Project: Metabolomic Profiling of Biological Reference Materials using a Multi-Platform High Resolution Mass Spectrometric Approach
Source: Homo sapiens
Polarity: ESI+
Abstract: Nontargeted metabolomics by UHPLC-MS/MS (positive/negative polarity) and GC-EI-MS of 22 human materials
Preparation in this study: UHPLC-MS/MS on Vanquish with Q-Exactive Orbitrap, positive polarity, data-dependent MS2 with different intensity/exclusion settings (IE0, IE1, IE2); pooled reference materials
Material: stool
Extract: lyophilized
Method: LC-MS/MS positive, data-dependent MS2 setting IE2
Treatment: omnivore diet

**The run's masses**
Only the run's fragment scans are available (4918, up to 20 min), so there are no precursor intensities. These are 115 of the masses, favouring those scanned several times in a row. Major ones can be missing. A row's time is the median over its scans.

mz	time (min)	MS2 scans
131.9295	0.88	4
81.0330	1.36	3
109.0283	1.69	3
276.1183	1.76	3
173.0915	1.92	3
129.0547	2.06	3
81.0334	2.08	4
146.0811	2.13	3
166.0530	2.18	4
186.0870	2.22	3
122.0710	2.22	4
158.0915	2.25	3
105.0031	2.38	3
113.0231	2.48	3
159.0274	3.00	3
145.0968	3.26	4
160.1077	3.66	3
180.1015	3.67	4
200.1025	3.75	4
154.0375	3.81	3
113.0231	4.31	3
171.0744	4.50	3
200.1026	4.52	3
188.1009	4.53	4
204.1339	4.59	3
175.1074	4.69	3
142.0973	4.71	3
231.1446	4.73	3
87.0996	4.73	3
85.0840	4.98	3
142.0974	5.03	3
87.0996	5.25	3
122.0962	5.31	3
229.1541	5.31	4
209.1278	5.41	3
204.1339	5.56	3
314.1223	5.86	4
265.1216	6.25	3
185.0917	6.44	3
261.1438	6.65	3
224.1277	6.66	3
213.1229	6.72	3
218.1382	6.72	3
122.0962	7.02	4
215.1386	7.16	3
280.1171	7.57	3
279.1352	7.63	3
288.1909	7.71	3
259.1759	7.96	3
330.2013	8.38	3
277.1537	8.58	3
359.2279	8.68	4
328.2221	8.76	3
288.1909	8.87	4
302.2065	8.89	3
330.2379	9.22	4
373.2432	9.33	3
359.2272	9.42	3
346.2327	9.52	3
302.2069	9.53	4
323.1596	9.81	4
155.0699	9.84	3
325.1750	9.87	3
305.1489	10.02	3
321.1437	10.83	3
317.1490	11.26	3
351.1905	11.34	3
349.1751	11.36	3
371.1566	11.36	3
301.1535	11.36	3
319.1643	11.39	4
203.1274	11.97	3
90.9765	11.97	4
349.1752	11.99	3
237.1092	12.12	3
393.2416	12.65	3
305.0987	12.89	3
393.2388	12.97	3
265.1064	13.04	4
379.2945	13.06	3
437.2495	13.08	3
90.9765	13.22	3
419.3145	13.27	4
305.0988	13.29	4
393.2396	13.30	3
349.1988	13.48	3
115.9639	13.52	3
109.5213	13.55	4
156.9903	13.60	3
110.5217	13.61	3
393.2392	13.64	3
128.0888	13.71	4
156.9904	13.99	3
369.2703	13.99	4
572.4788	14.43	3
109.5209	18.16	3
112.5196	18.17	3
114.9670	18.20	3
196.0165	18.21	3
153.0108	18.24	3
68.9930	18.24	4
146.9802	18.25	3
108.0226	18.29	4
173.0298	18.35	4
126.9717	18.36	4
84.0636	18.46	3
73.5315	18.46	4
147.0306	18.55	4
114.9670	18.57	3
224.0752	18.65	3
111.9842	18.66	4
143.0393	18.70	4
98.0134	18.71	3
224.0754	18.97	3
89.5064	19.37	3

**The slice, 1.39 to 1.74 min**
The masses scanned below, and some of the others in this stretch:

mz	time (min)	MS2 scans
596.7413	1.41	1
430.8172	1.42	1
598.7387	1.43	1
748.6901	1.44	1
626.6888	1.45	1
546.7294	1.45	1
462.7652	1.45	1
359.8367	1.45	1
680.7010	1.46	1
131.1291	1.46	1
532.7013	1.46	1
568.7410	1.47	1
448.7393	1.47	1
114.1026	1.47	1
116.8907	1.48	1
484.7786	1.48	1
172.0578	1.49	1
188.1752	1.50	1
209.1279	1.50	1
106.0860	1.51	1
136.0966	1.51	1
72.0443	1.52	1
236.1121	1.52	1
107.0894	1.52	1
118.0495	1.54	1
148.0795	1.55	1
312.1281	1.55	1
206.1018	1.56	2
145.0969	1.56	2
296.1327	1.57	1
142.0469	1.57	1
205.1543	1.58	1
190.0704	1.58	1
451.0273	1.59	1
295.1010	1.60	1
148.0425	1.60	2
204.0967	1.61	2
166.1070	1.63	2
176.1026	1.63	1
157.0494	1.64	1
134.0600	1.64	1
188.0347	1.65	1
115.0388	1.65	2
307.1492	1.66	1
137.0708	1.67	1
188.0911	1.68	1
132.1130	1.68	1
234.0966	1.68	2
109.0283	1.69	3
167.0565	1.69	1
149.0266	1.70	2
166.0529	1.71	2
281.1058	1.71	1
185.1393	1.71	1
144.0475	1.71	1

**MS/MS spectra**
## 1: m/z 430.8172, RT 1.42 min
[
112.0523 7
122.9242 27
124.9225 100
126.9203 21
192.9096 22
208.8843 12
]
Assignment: Reads as inorganic or metal-containing ion. Estimated probability 0.65.

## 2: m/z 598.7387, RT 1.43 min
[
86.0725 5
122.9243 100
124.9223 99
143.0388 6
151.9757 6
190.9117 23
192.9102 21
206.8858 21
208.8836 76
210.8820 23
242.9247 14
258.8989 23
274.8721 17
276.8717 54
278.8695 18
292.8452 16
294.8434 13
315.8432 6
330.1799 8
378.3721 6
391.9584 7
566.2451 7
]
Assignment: Reads as inorganic or metal-containing ion. Estimated probability 0.65.

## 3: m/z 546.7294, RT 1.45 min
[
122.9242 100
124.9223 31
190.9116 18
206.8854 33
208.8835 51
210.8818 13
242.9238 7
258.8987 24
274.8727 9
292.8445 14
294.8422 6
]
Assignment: Reads as inorganic or metal-containing ion. Estimated probability 0.80.

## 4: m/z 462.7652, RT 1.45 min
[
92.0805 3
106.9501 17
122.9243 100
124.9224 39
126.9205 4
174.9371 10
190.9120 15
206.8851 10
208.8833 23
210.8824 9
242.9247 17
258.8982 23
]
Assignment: Reads as inorganic or metal-containing ion. Estimated probability 0.80.

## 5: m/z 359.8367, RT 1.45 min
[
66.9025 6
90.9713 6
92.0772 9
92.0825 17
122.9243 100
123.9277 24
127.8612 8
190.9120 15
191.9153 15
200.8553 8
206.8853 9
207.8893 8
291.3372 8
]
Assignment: Reads as inorganic or metal-containing ion. Estimated probability 0.65.

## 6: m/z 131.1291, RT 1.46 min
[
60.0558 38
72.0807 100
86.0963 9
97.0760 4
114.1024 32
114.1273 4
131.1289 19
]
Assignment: Likely Agmatine, N=C(N)NCCCCN or a close isomer (C5H14N4, [M+H]+). Estimated probability 0.87.
Candidates for C5H14N4 [M+H]+, with the chance of each: Agmatine, N=C(N)NCCCCN 47% | something else 53%
Peak formulas, by exact mass: 72.0807: C4H10N+ (CH5N3 lost) | 114.1024: C5H12N3+ (NH3 lost) | 131.1289: precursor

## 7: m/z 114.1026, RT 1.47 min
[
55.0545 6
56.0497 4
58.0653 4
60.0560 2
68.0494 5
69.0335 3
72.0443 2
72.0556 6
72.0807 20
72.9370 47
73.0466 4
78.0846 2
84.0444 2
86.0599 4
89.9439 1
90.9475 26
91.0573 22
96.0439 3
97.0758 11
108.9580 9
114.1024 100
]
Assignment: Elutes with scan 6, and the two masses fit one molecule, C5H14N4, as [M+H]+ there and [M+H-NH3]+ here. That would make the ion C5H12N3+.

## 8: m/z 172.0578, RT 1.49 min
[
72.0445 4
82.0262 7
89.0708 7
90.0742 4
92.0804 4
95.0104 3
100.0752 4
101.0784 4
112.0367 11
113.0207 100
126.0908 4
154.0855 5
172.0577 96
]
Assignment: Likely formula C5H11NO4 ([M+Na]+, ion C5H11NNaO4+). Estimated probability 0.96. Likely class: Organooxygen compounds.
Candidates for C5H11NO4 [M+Na]+, with the chance of each: 3-amino-5-(hydroxymethyl)oxolane-2,4-diol, NC1C(O)OC(CO)C1O 13% | beta-lyxofuranosylamine, NC1OC(CO)C(O)C1O 9% | 4-amino-4-deoxy-arabinopyranose, NC1COC(O)C(O)C1O 5% | 2-amino-3,4,5-trihydroxypentanal, NC(C=O)C(O)C(O)CO 4% | 3-aminooxane-2,4,5-triol, NC1C(O)OCC(O)C1O 3% | something else 66%
Peak formulas, by exact mass: 82.0262: C2H5NNaO+ (C3H6O3 lost) | 112.0367: C3H7NNaO2+ (C2H4O2 lost) | 113.0207: C3H6NaO3+ (C2H5NO lost) | 172.0577: precursor

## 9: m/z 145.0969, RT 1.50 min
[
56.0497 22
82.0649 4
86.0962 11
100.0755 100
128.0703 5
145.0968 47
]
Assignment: The ion is C6H13N2O2+. Estimated probability 1.00.
Peak formulas, by exact mass: 56.0497: C3H6N+ (C3H7NO2 lost) | 82.0649: C5H8N+ (CH5NO2 lost) | 86.0962: C5H12N+ (CHNO2 lost) | 100.0755: C5H10NO+ (CH3NO lost) | 128.0703: C6H10NO2+ (NH3 lost) | 145.0968: precursor

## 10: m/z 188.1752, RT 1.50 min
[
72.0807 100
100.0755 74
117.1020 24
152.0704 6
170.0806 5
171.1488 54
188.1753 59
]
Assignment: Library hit: N1-Acetylspermidine; C9H21N3O; [M+H]+; CC(=O)NCCCNCCCCN.
Peak formulas, by exact mass: 72.0807: C4H10N+ (piece *CCCCN) | 100.0755: C5H10NO+ (piece *CCCNC(C)=O) | 117.1020: C5H13N2O+ (piece *NCCCNC(C)=O) | 171.1488: C9H19N2O+ (NH3 lost) | 188.1753: precursor

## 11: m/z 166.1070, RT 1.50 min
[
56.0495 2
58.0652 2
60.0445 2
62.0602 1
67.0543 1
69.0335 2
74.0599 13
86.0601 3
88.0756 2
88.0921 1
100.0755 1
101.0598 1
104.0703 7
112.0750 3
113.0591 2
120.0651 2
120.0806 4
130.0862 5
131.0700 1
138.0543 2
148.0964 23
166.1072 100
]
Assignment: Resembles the [M+H-H2O]+ spectrum of meglumine (CNCC(O)C(O)C(O)C(O)CO, m/z 178.1074); the precursor differs by -C. That gives C6H16NO4+. The scaffold is a hypothesis.
Peak formulas, by exact mass: 58.0652: C3H8N+ | 62.0602: C2H8NO+ | 69.0335: C4H5O+ | 74.0599: C3H8NO+ (C3H8O3 lost) | 104.0703: C4H10NO2+ (C2H6O2 lost) | 112.0750: C6H10NO+ (3 H2O lost) | 130.0862: C6H12NO2+ (2 H2O lost) | 148.0964: C6H14NO3+ (H2O lost) | 166.1072: precursor

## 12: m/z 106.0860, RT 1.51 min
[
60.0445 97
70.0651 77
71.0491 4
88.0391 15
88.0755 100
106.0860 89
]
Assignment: [M+H]+ of C4H11NO2, probably Diethanolamine, OCCNCCO. Estimated probability 0.89.
Candidates for C4H11NO2 [M+H]+, with the chance of each: Diethanolamine, OCCNCCO 89% | something else 11%
Peak formulas, by exact mass: 60.0445: C2H6NO+ (C2H6O lost) | 70.0651: C4H8N+ (2 H2O lost) | 71.0491: C4H7O+ (H2O + NH3 lost) | 88.0755: C4H10NO+ (H2O lost) | 106.0860: precursor

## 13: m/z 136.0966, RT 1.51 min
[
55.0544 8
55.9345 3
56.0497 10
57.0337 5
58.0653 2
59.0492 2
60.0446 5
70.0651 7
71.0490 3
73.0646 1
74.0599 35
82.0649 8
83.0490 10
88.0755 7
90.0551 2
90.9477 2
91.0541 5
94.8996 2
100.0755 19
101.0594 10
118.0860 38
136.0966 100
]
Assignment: Likely formula C5H13NO3 ([M+H]+, ion C5H14NO3+). Estimated probability 0.96.
Candidates for C5H13NO3 [M+H]+, with the chance of each: 4-aminopentane-1,2,3-triol, CC(N)C(O)C(O)CO 6% | 1-aminopentane-2,3,4-triol, CC(O)C(O)C(O)CN 4% | 3-aminopentane-1,2,4-triol, CC(O)C(N)C(O)CO 4% | 2-aminopentane-1,3,4-triol, CC(O)C(O)C(N)CO 4% | something else 82%
Peak formulas, by exact mass: 55.0544: C4H7+ | 56.0497: C3H6N+ | 57.0337: C3H5O+ | 58.0653: C3H8N+ (C2H6O3 lost) | 59.0492: C3H7O+ (C2H7NO2 lost) | 60.0446: C2H6NO+ (C3H8O2 lost) | 70.0651: C4H8N+ | 71.0490: C4H7O+ | 74.0599: C3H8NO+ (C2H6O2 lost) | 82.0649: C5H8N+ (3 H2O lost) | 83.0490: C5H7O+ (2 H2O + NH3 lost) | 88.0755: C4H10NO+ (CH4O2 lost) | 90.0551: C3H8NO2+ (C2H6O lost) | 100.0755: C5H10NO+ (2 H2O lost) | 101.0594: C5H9O2+ (H2O + NH3 lost) | 118.0860: C5H12NO2+ (H2O lost) | 136.0966: precursor

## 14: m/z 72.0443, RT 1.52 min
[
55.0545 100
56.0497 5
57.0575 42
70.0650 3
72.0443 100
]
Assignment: Best ion formula, uncertain: C3H6NO+.

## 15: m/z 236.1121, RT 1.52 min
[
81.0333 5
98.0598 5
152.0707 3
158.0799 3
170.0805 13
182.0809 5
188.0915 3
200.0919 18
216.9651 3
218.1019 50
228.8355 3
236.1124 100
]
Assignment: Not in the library, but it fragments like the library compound (O=CC(NCC(O)CO)C(O)C(O)C(O)CO) offset by -18.0106 = -H2O. Ion formula C9H18NO6+. Most simply water lost: an anhydro form, or an in-source dehydration ion of the same compound, position undetermined. The scaffold is a hypothesis.
Peak formulas, by exact mass: 81.0333: C5H5O+ | 98.0598: C5H8NO+ | 152.0707: C8H10NO2+ | 170.0805: C8H12NO3+ | 182.0809: C9H12NO3+ (3 H2O lost) | 188.0915: C8H14NO4+ (CH4O2 lost) | 200.0919: C9H14NO4+ (2 H2O lost) | 218.1019: C9H16NO5+ (H2O lost) | 236.1124: precursor

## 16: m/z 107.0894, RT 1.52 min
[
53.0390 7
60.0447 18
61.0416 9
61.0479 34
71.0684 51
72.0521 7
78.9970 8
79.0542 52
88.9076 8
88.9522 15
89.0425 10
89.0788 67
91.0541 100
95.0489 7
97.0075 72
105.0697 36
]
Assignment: The ion is C4H12NO2+. What was isolated is the M+1 isotope of that ion.

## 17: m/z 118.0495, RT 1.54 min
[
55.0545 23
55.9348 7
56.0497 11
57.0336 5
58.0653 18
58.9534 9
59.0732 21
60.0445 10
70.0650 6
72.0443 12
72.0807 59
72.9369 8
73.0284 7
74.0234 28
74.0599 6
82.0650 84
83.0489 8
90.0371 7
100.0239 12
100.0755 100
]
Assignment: Likely formula C4H7NO3 ([M+H]+, ion C4H8NO3+).

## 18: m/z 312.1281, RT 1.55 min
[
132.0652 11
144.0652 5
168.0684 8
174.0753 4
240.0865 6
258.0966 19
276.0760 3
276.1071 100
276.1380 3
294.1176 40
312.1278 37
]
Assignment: Likely formula C11H21NO9 ([M+H]+, ion C11H22NO9+). Estimated probability 0.96.
Peak formulas, by exact mass: 132.0652: C5H10NO3+ | 144.0652: C6H10NO3+ | 240.0865: C11H14NO5+ | 258.0966: C11H16NO6+ (3 H2O lost) | 276.1071: C11H18NO7+ (2 H2O lost) | 294.1176: C11H20NO8+ (H2O lost) | 312.1278: precursor

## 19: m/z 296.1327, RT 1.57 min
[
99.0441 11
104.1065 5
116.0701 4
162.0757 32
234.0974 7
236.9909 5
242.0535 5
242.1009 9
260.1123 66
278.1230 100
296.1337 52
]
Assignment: The ion is C11H22NO8+. Estimated probability 0.99.
Peak formulas, by exact mass: 99.0441: C5H7O2+ | 104.1065: C5H14NO+ | 116.0701: C5H10NO2+ | 162.0757: C6H12NO4+ | 234.0974: C9H16NO6+ (C2H6O2 lost) | 260.1123: C11H18NO6+ (2 H2O lost) | 278.1230: C11H20NO7+ (H2O lost) | 296.1337: precursor

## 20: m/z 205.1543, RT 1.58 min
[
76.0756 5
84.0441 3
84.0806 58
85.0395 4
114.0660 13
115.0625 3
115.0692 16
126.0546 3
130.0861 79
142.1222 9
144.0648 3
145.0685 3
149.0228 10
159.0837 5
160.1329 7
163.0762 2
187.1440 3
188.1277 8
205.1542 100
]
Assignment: The ion is C9H21N2O3+. Estimated probability 1.00.
Peak formulas, by exact mass: 76.0756: C3H10NO+ | 84.0806: C5H10N+ | 85.0395: C3H5N2O+ | 130.0861: C6H12NO2+ (C3H9NO lost) | 142.1222: C8H16NO+ (CH5NO2 lost) | 160.1329: C8H18NO2+ (CH3NO lost) | 188.1277: C9H18NO3+ (NH3 lost) | 205.1542: precursor

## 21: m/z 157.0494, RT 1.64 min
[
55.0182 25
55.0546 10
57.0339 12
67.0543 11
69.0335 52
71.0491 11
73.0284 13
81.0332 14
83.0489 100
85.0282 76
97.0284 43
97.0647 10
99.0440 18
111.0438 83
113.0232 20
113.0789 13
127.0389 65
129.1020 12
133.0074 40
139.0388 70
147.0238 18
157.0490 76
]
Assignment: Formula only (level 4): ion C7H9O4+; adduct uncertain.
Peak formulas, by exact mass: 55.0182: C3H3O+ | 55.0546: C4H7+ | 57.0339: C3H5O+ | 67.0543: C5H7+ (C2H2O4 lost) | 69.0335: C4H5O+ (C3H4O3 lost) | 71.0491: C4H7O+ (C3H2O3 lost) | 73.0284: C3H5O2+ (C4H4O2 lost) | 81.0332: C5H5O+ (C2H4O3 lost) | 83.0489: C5H7O+ (C2H2O3 lost) | 85.0282: C4H5O2+ (C3H4O2 lost) | 97.0284: C5H5O2+ (C2H4O2 lost) | 99.0440: C5H7O2+ (C2H2O2 lost) | 111.0438: C6H7O2+ (CH2O2 lost) | 113.0232: C5H5O3+ (C2H4O lost) | 127.0389: C6H7O3+ (CH2O lost) | 139.0388: C7H7O3+ (H2O lost) | 157.0490: precursor

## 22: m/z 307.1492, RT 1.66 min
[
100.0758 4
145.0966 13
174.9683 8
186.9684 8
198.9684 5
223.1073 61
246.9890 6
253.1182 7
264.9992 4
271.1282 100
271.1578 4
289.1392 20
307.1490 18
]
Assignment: Best ion formula, uncertain: C12H23N2O7+. This ion alone may not settle the call. Estimated probability 0.58.
Peak formulas, by exact mass: 145.0966: C6H13N2O2+ | 223.1073: C11H15N2O3+ | 253.1182: C12H17N2O4+ (3 H2O lost) | 271.1282: C12H19N2O5+ (2 H2O lost) | 289.1392: C12H21N2O6+ (H2O lost) | 307.1490: precursor

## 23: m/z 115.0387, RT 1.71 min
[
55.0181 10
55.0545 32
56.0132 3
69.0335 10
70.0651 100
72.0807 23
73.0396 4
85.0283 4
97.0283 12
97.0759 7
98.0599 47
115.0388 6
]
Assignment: Precursor loses H2O to 97.0283, C2H4O2 to 55.0181. Fragments with one fitting formula: 97.0283 C5H5O2+, 69.0335 C4H5O+, 55.0545 C4H7+, 55.0181 C3H3O+.

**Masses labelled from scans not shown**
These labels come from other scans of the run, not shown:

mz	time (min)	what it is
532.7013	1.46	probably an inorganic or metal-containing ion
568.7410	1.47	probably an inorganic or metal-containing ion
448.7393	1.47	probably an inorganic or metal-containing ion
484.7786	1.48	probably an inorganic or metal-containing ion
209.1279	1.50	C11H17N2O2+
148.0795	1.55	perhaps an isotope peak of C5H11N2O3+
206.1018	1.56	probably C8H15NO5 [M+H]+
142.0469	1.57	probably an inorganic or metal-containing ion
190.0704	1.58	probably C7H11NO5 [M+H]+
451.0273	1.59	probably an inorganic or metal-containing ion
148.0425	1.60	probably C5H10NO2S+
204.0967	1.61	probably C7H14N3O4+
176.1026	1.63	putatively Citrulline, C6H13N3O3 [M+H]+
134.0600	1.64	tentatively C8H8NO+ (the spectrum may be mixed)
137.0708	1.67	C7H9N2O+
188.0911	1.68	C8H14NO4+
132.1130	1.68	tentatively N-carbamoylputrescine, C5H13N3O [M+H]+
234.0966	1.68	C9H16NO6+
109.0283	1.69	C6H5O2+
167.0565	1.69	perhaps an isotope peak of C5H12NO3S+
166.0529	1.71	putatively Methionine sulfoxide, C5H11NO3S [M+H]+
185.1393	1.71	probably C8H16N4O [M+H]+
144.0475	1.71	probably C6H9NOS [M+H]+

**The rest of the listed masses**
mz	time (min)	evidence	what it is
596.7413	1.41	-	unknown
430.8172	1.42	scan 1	probably an inorganic or metal-containing ion
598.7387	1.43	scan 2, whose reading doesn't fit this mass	unknown
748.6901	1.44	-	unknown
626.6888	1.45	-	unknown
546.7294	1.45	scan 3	probably an inorganic or metal-containing ion
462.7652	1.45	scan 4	probably an inorganic or metal-containing ion
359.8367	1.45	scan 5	probably an inorganic or metal-containing ion
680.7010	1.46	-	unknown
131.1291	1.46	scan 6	likely Agmatine or an isomer, C5H14N4 [M+H]+
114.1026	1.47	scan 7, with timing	probably [M+H-NH3]+ of the molecule that gives 131.1291 (likely Agmatine or an isomer)
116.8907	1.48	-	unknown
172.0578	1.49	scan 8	probably C5H11NO4 [M+Na]+
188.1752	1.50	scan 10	putatively N1-Acetylspermidine, C9H21N3O [M+H]+
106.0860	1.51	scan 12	likely Diethanolamine, C4H11NO2 [M+H]+, usually a lab contaminant
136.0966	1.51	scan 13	probably C5H13NO3 [M+H]+
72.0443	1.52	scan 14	tentatively C3H6NO+
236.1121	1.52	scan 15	C9H18NO6+
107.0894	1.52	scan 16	perhaps an isotope peak of C4H12NO2+
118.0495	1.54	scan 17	probably C4H7NO3 [M+H]+
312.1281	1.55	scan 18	probably C11H21NO9 [M+H]+
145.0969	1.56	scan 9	C6H13N2O2+
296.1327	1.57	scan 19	C11H22NO8+
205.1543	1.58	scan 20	C9H21N2O3+
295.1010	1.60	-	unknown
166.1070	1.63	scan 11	C6H16NO4+
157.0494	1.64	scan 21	C7H9O4+
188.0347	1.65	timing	probably [M+Na]+ of the molecule that gives 166.0529 (putatively Methionine sulfoxide)
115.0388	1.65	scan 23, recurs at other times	unknown (perhaps background, or a peak's tail)
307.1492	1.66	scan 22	tentatively C12H23N2O7+
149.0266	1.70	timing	probably [M+H-NH3]+ of the molecule that gives 166.0529 (putatively Methionine sulfoxide)
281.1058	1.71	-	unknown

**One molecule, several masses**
- At 1.46 min, 2 masses probably come from one molecule, likely Agmatine or an isomer (C5H14N4): 131.1291 [M+H]+ and 114.1026 [M+H-NH3]+.
- At 1.71 min, 3 masses probably come from one molecule, putatively Methionine sulfoxide (C5H11NO3S): 166.0529 [M+H]+, 188.0347 [M+Na]+ and 149.0266 [M+H-NH3]+.